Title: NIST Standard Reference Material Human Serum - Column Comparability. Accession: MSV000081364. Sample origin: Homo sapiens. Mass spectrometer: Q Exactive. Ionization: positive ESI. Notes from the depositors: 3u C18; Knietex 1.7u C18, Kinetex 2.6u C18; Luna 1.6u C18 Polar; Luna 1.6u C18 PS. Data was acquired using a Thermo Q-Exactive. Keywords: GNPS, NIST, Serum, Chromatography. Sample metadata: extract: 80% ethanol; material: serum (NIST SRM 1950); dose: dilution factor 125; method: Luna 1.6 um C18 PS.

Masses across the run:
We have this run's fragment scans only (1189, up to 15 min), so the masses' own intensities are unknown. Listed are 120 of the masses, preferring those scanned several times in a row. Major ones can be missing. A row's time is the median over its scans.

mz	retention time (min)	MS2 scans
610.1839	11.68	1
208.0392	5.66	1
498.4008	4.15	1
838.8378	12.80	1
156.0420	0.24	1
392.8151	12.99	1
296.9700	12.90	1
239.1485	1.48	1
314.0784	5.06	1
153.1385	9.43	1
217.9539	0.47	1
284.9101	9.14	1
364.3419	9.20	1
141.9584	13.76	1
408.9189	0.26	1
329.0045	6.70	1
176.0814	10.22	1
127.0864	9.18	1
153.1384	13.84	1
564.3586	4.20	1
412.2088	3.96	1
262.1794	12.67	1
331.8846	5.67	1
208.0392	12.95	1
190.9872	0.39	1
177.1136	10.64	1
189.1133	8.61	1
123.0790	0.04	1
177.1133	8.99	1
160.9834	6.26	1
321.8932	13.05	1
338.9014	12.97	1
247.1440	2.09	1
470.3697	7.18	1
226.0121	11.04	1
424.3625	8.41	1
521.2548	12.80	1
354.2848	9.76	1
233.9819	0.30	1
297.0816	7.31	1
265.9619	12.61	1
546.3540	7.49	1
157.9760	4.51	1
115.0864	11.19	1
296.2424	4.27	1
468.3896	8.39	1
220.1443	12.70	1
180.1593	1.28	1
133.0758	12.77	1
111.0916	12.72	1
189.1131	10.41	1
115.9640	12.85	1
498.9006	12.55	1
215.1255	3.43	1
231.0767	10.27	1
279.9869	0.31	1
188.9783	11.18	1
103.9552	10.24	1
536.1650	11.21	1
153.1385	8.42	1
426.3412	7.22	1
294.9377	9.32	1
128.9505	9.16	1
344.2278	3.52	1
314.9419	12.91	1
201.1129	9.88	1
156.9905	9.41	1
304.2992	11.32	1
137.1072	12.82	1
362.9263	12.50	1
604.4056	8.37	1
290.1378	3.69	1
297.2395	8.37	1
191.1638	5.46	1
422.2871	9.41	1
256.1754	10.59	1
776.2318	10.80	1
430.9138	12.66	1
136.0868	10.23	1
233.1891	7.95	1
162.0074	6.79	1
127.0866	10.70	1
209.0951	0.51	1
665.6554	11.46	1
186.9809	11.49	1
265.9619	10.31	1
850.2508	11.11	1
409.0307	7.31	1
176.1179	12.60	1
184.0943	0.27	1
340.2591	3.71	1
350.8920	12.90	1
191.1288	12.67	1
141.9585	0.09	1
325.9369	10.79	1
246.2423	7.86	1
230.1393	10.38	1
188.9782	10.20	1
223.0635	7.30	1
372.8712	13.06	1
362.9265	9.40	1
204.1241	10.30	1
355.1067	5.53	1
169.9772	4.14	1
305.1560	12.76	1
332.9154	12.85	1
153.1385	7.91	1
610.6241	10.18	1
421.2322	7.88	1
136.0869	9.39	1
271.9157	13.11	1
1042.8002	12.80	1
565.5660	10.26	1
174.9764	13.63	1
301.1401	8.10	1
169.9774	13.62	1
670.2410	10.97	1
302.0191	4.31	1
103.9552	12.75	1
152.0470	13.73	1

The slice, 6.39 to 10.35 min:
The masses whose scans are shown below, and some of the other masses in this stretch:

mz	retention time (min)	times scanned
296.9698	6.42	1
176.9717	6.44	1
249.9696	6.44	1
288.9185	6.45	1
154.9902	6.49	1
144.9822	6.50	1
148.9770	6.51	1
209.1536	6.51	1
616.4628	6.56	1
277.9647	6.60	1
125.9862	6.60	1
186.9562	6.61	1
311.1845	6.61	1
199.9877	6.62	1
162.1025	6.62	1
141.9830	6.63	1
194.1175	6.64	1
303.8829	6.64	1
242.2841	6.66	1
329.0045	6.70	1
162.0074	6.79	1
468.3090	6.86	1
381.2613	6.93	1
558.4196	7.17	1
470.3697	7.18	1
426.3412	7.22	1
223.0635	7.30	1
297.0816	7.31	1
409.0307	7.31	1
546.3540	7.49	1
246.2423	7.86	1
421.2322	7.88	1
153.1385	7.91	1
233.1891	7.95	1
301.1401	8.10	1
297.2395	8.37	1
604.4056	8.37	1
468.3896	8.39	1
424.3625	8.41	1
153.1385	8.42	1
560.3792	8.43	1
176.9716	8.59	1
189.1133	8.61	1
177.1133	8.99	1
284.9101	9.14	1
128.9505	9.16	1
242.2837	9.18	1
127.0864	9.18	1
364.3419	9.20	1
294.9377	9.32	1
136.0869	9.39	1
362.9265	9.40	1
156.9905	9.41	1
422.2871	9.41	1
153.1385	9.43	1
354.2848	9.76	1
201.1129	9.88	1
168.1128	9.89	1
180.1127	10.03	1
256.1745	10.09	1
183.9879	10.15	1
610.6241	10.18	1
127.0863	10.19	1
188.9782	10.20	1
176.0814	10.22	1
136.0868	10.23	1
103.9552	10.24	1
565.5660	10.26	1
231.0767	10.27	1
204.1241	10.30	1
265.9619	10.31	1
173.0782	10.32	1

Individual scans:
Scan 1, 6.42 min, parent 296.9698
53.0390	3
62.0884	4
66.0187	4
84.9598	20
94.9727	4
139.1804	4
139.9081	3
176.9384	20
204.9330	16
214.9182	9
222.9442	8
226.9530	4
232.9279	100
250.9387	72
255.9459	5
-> Likely inorganic or metal-containing ion. (p = 0.80)

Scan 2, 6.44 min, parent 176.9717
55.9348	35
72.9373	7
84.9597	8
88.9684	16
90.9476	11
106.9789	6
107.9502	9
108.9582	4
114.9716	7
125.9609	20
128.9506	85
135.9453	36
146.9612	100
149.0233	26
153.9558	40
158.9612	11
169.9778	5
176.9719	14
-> Likely inorganic or metal-containing ion. (p = 0.80)

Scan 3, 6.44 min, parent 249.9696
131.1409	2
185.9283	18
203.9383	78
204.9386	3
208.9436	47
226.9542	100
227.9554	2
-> Likely inorganic or metal-containing ion. (p = 0.80)

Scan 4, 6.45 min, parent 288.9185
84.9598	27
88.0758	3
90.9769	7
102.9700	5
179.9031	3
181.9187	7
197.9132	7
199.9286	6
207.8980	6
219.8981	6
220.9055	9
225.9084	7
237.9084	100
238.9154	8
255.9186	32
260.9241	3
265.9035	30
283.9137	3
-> Likely inorganic or metal-containing ion. (p = 0.80)

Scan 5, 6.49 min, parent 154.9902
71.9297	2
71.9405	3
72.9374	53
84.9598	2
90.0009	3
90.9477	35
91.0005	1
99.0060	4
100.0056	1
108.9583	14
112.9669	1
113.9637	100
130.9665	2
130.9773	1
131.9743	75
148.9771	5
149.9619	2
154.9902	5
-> Likely inorganic or metal-containing ion. (p = 0.80)

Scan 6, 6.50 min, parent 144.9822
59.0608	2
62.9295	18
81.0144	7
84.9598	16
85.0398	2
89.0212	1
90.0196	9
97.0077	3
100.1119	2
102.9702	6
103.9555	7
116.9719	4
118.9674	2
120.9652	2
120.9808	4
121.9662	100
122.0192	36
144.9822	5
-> Likely inorganic or metal-containing ion. (p = 0.80)

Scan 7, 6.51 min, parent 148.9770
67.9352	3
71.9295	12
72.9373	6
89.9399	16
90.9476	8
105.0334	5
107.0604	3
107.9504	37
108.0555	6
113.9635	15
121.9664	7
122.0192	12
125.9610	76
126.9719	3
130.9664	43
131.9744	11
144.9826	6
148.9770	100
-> Likely inorganic or metal-containing ion. (p = 0.80)

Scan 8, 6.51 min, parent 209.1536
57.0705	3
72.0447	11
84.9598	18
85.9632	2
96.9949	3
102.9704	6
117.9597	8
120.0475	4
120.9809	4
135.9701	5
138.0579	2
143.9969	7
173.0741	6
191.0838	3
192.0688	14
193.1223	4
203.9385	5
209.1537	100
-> Best ion formula, uncertain: C13H21O2+. This spectrum alone may not be enough to confirm it.

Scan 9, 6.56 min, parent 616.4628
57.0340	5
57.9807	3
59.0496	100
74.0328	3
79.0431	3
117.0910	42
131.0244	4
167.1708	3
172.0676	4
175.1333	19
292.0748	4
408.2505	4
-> Likely PPG (10), CC(O)COC(C)COC(C)COC(C)COC(C)COC(C)COC(C)COC(C)COC(C)COC(C)CO (C30H62O11, [M+NH4]+). (p = 0.80).
Peak assignments: 57.0340: C3H5O+ | 59.0496: C3H7O+ | 117.0910: C6H13O2+ | 175.1333: C9H19O3+
Ranked candidates for C30H62O11 [M+NH4]+: PPG (10), CC(O)COC(C)COC(C)COC(C)COC(C)COC(C)COC(C)COC(C)COC(C)COC(C)CO 0.80 | CC(O)COC(C)COC(C)COC(C)COC(C)COCC(C)OCC(C)OCC(C)OCC(C)OCC(C)O 0.06 | none of these 0.14

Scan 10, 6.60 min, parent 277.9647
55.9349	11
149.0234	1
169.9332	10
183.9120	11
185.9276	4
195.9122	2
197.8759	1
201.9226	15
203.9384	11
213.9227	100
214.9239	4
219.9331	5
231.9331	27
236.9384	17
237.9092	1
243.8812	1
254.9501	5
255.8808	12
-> Likely inorganic or metal-containing ion. (p = 0.80)

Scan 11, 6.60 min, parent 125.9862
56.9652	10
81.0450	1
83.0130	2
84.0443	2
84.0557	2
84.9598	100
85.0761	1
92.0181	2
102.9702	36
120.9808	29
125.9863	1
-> Probably not a sample metabolite as such: calcium adduct ion, CaC3H4NO2+. (p = 0.65)

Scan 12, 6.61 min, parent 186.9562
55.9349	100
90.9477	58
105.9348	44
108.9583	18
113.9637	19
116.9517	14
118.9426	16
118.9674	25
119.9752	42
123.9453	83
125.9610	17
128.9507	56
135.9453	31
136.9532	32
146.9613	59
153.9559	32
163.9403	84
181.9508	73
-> Likely inorganic or metal-containing ion. (p = 0.80)

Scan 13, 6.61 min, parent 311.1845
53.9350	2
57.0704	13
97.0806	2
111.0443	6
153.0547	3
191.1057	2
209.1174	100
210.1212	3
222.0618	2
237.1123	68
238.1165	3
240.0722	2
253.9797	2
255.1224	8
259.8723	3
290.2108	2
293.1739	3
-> Likely formula C17H26O5 ([M+H]+, ion C17H27O5+). (p = 0.82).
Peak assignments: 57.0704: C4H9+ | 111.0443: C6H7O2+ | 209.1174: C12H17O3+ | 237.1123: C13H17O4+ loss of C4H10O | 255.1224: C13H19O5+ loss of C4H8

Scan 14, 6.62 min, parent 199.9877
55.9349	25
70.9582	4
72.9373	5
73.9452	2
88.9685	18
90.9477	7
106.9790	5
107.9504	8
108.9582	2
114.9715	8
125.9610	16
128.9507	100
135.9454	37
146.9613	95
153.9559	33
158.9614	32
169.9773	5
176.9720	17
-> Likely inorganic or metal-containing ion. (p = 0.80)

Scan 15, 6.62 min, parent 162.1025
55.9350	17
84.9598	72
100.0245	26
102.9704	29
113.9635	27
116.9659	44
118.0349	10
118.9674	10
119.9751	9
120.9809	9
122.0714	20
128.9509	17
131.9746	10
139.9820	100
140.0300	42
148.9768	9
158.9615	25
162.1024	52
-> Likely inorganic or metal-containing ion. (p = 0.80)

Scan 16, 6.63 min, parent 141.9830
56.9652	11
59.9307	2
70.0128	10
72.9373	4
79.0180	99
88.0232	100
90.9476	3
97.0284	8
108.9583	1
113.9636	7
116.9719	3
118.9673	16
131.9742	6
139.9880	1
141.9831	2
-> No confident formula. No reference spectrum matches.

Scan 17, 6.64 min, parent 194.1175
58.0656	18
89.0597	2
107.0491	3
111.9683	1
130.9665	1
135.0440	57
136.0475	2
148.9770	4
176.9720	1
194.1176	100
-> Likely formula C11H16NO2 ([M]+, ion C11H16NO2+). (p = 0.88).
Peak assignments: 58.0656: C3H8N+ | 107.0491: C7H7O+ loss of C4H9NO | 135.0440: C8H7O2+ loss of C3H9N | 194.1176: C11H16NO2+ precursor
Ranked candidates for C11H16NO2 [M]+: (4-carboxyphenyl)methyl-trimethylazanium, C[N+](C)(C)Cc1ccc(C(=O)O)cc1 0.56 | (3-carboxyphenyl)methyl-trimethylazanium, C[N+](C)(C)Cc1cccc(C(=O)O)c1 0.06 | none of these 0.38

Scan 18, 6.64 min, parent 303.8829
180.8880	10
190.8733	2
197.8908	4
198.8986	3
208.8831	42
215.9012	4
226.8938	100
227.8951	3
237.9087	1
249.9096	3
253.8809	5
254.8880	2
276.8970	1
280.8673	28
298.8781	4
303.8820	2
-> Likely inorganic or metal-containing ion. (p = 0.80)

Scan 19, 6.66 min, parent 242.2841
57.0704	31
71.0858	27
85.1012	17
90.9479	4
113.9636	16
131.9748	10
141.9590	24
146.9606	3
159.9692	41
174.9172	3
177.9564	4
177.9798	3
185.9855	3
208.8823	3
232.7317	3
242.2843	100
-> Composition C16H36N+; not identified further. A better scan would help confirm this.

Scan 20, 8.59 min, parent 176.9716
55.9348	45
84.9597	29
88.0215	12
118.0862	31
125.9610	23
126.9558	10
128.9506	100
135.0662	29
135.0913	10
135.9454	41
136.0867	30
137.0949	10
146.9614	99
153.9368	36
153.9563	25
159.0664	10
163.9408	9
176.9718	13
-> Likely inorganic or metal-containing ion. (p = 0.80)

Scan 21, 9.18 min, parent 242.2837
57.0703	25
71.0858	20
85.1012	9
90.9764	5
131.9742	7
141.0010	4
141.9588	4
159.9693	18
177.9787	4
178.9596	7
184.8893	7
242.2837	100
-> Composition C16H36N+; not identified further. A better scan would help confirm this.

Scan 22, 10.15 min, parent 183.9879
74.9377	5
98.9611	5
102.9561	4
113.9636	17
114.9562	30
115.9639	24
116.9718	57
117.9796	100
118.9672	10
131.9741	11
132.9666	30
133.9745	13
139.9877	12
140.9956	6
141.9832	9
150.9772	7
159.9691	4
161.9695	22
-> Likely inorganic or metal-containing ion. (p = 0.80)

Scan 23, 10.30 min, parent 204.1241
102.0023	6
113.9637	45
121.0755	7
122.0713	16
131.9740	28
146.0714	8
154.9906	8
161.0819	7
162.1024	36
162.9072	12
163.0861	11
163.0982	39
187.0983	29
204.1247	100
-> Composition C10H14N5+; not identified further. (p = 0.96).
Peak assignments: 121.0755: C7H9N2+ loss of C3H5N3 | 122.0713: C6H8N3+ loss of C4H6N2 | 146.0714: C8H8N3+ loss of C2H6N2 | 161.0819: C8H9N4+ loss of C2H5N | 162.1024: C9H12N3+ loss of CH2N2 | 163.0861: C7H9N5+• | 163.0982: C8H11N4+ loss of C2H3N | 187.0983: C10H11N4+ loss of NH3 | 204.1247: C10H14N5+ precursor

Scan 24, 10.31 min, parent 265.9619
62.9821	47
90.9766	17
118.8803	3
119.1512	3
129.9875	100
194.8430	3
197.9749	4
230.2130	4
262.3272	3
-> Likely inorganic or metal-containing ion. (p = 0.80)

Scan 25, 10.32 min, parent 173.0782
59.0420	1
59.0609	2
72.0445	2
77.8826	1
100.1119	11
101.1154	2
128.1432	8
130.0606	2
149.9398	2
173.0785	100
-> No confident formula. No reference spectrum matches.

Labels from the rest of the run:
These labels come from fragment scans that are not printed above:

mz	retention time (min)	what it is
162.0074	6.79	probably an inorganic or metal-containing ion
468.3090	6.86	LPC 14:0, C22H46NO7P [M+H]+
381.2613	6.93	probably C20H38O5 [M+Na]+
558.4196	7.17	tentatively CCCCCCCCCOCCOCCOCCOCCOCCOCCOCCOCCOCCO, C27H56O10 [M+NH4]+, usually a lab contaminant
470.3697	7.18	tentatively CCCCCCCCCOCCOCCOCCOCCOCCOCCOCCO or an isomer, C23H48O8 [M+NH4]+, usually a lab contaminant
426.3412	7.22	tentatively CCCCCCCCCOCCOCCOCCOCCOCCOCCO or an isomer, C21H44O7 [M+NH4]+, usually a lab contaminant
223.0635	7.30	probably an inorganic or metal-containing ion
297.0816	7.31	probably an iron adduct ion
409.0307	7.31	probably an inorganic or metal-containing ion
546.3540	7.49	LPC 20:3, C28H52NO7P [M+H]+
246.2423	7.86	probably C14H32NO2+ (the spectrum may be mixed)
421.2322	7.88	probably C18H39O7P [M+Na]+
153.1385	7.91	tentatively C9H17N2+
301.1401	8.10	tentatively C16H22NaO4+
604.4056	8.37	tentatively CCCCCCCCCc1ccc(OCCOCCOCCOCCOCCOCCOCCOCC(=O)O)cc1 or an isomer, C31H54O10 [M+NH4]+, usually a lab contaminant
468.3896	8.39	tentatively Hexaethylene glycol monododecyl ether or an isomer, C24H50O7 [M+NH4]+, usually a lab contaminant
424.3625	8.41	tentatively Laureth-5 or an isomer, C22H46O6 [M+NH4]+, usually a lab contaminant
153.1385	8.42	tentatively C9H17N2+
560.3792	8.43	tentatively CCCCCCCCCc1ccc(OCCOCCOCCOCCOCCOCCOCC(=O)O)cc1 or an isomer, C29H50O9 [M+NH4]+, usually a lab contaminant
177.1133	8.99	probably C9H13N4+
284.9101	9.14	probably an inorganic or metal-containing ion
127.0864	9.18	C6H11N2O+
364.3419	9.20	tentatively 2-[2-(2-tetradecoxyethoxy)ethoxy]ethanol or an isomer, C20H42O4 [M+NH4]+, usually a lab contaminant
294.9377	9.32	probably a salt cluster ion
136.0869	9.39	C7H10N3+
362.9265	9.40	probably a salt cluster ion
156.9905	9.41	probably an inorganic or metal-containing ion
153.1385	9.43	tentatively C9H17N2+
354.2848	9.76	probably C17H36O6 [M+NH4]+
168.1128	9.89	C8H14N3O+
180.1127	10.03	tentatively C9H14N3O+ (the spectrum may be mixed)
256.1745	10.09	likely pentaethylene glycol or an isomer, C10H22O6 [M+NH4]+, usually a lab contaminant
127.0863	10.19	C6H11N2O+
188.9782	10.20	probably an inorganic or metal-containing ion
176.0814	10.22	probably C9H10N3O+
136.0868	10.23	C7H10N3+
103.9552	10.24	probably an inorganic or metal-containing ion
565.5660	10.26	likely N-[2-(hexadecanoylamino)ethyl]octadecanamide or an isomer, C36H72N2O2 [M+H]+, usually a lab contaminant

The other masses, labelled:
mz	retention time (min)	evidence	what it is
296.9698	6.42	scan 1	probably an inorganic or metal-containing ion
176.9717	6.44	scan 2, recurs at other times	probably an inorganic or metal-containing ion (perhaps background, or a peak's tail)
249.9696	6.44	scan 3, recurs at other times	probably an inorganic or metal-containing ion (perhaps background, or a peak's tail)
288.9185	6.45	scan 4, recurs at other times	probably an inorganic or metal-containing ion (perhaps background, or a peak's tail)
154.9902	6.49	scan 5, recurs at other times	probably an inorganic or metal-containing ion (perhaps background, or a peak's tail)
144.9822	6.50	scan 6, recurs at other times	probably an inorganic or metal-containing ion (perhaps background, or a peak's tail)
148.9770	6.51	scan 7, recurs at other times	probably an inorganic or metal-containing ion (perhaps background, or a peak's tail)
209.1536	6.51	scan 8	tentatively C13H21O2+
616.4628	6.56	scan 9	likely PPG (10), C30H62O11 [M+NH4]+, usually a lab contaminant
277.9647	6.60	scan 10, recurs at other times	probably an inorganic or metal-containing ion (perhaps background, or a peak's tail)
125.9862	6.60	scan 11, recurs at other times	probably a calcium adduct ion (perhaps background, or a peak's tail)
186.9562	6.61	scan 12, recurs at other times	probably an inorganic or metal-containing ion (perhaps background, or a peak's tail)
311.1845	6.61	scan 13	probably C17H26O5 [M+H]+
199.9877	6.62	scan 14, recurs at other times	probably an inorganic or metal-containing ion (perhaps background, or a peak's tail)
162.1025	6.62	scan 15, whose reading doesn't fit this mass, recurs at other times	unassigned (perhaps background, or a peak's tail)
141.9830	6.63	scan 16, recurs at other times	unassigned (perhaps background, or a peak's tail)
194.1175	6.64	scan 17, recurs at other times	probably C11H16NO2 [M]+ (perhaps background, or a peak's tail)
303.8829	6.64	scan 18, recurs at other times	probably an inorganic or metal-containing ion (perhaps background, or a peak's tail)
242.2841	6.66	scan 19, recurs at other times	probably C16H36N+ (perhaps background, or a peak's tail)
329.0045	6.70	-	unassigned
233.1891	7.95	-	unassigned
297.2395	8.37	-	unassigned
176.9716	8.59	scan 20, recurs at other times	probably an inorganic or metal-containing ion (perhaps background, or a peak's tail)
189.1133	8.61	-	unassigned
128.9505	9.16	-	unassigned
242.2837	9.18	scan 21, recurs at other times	probably C16H36N+ (perhaps background, or a peak's tail)
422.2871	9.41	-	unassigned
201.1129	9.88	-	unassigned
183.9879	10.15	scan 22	probably an inorganic or metal-containing ion
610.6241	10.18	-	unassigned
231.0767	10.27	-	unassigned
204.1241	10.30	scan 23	C10H14N5+
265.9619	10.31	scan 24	probably an inorganic or metal-containing ion
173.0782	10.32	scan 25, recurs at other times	unassigned (perhaps background, or a peak's tail)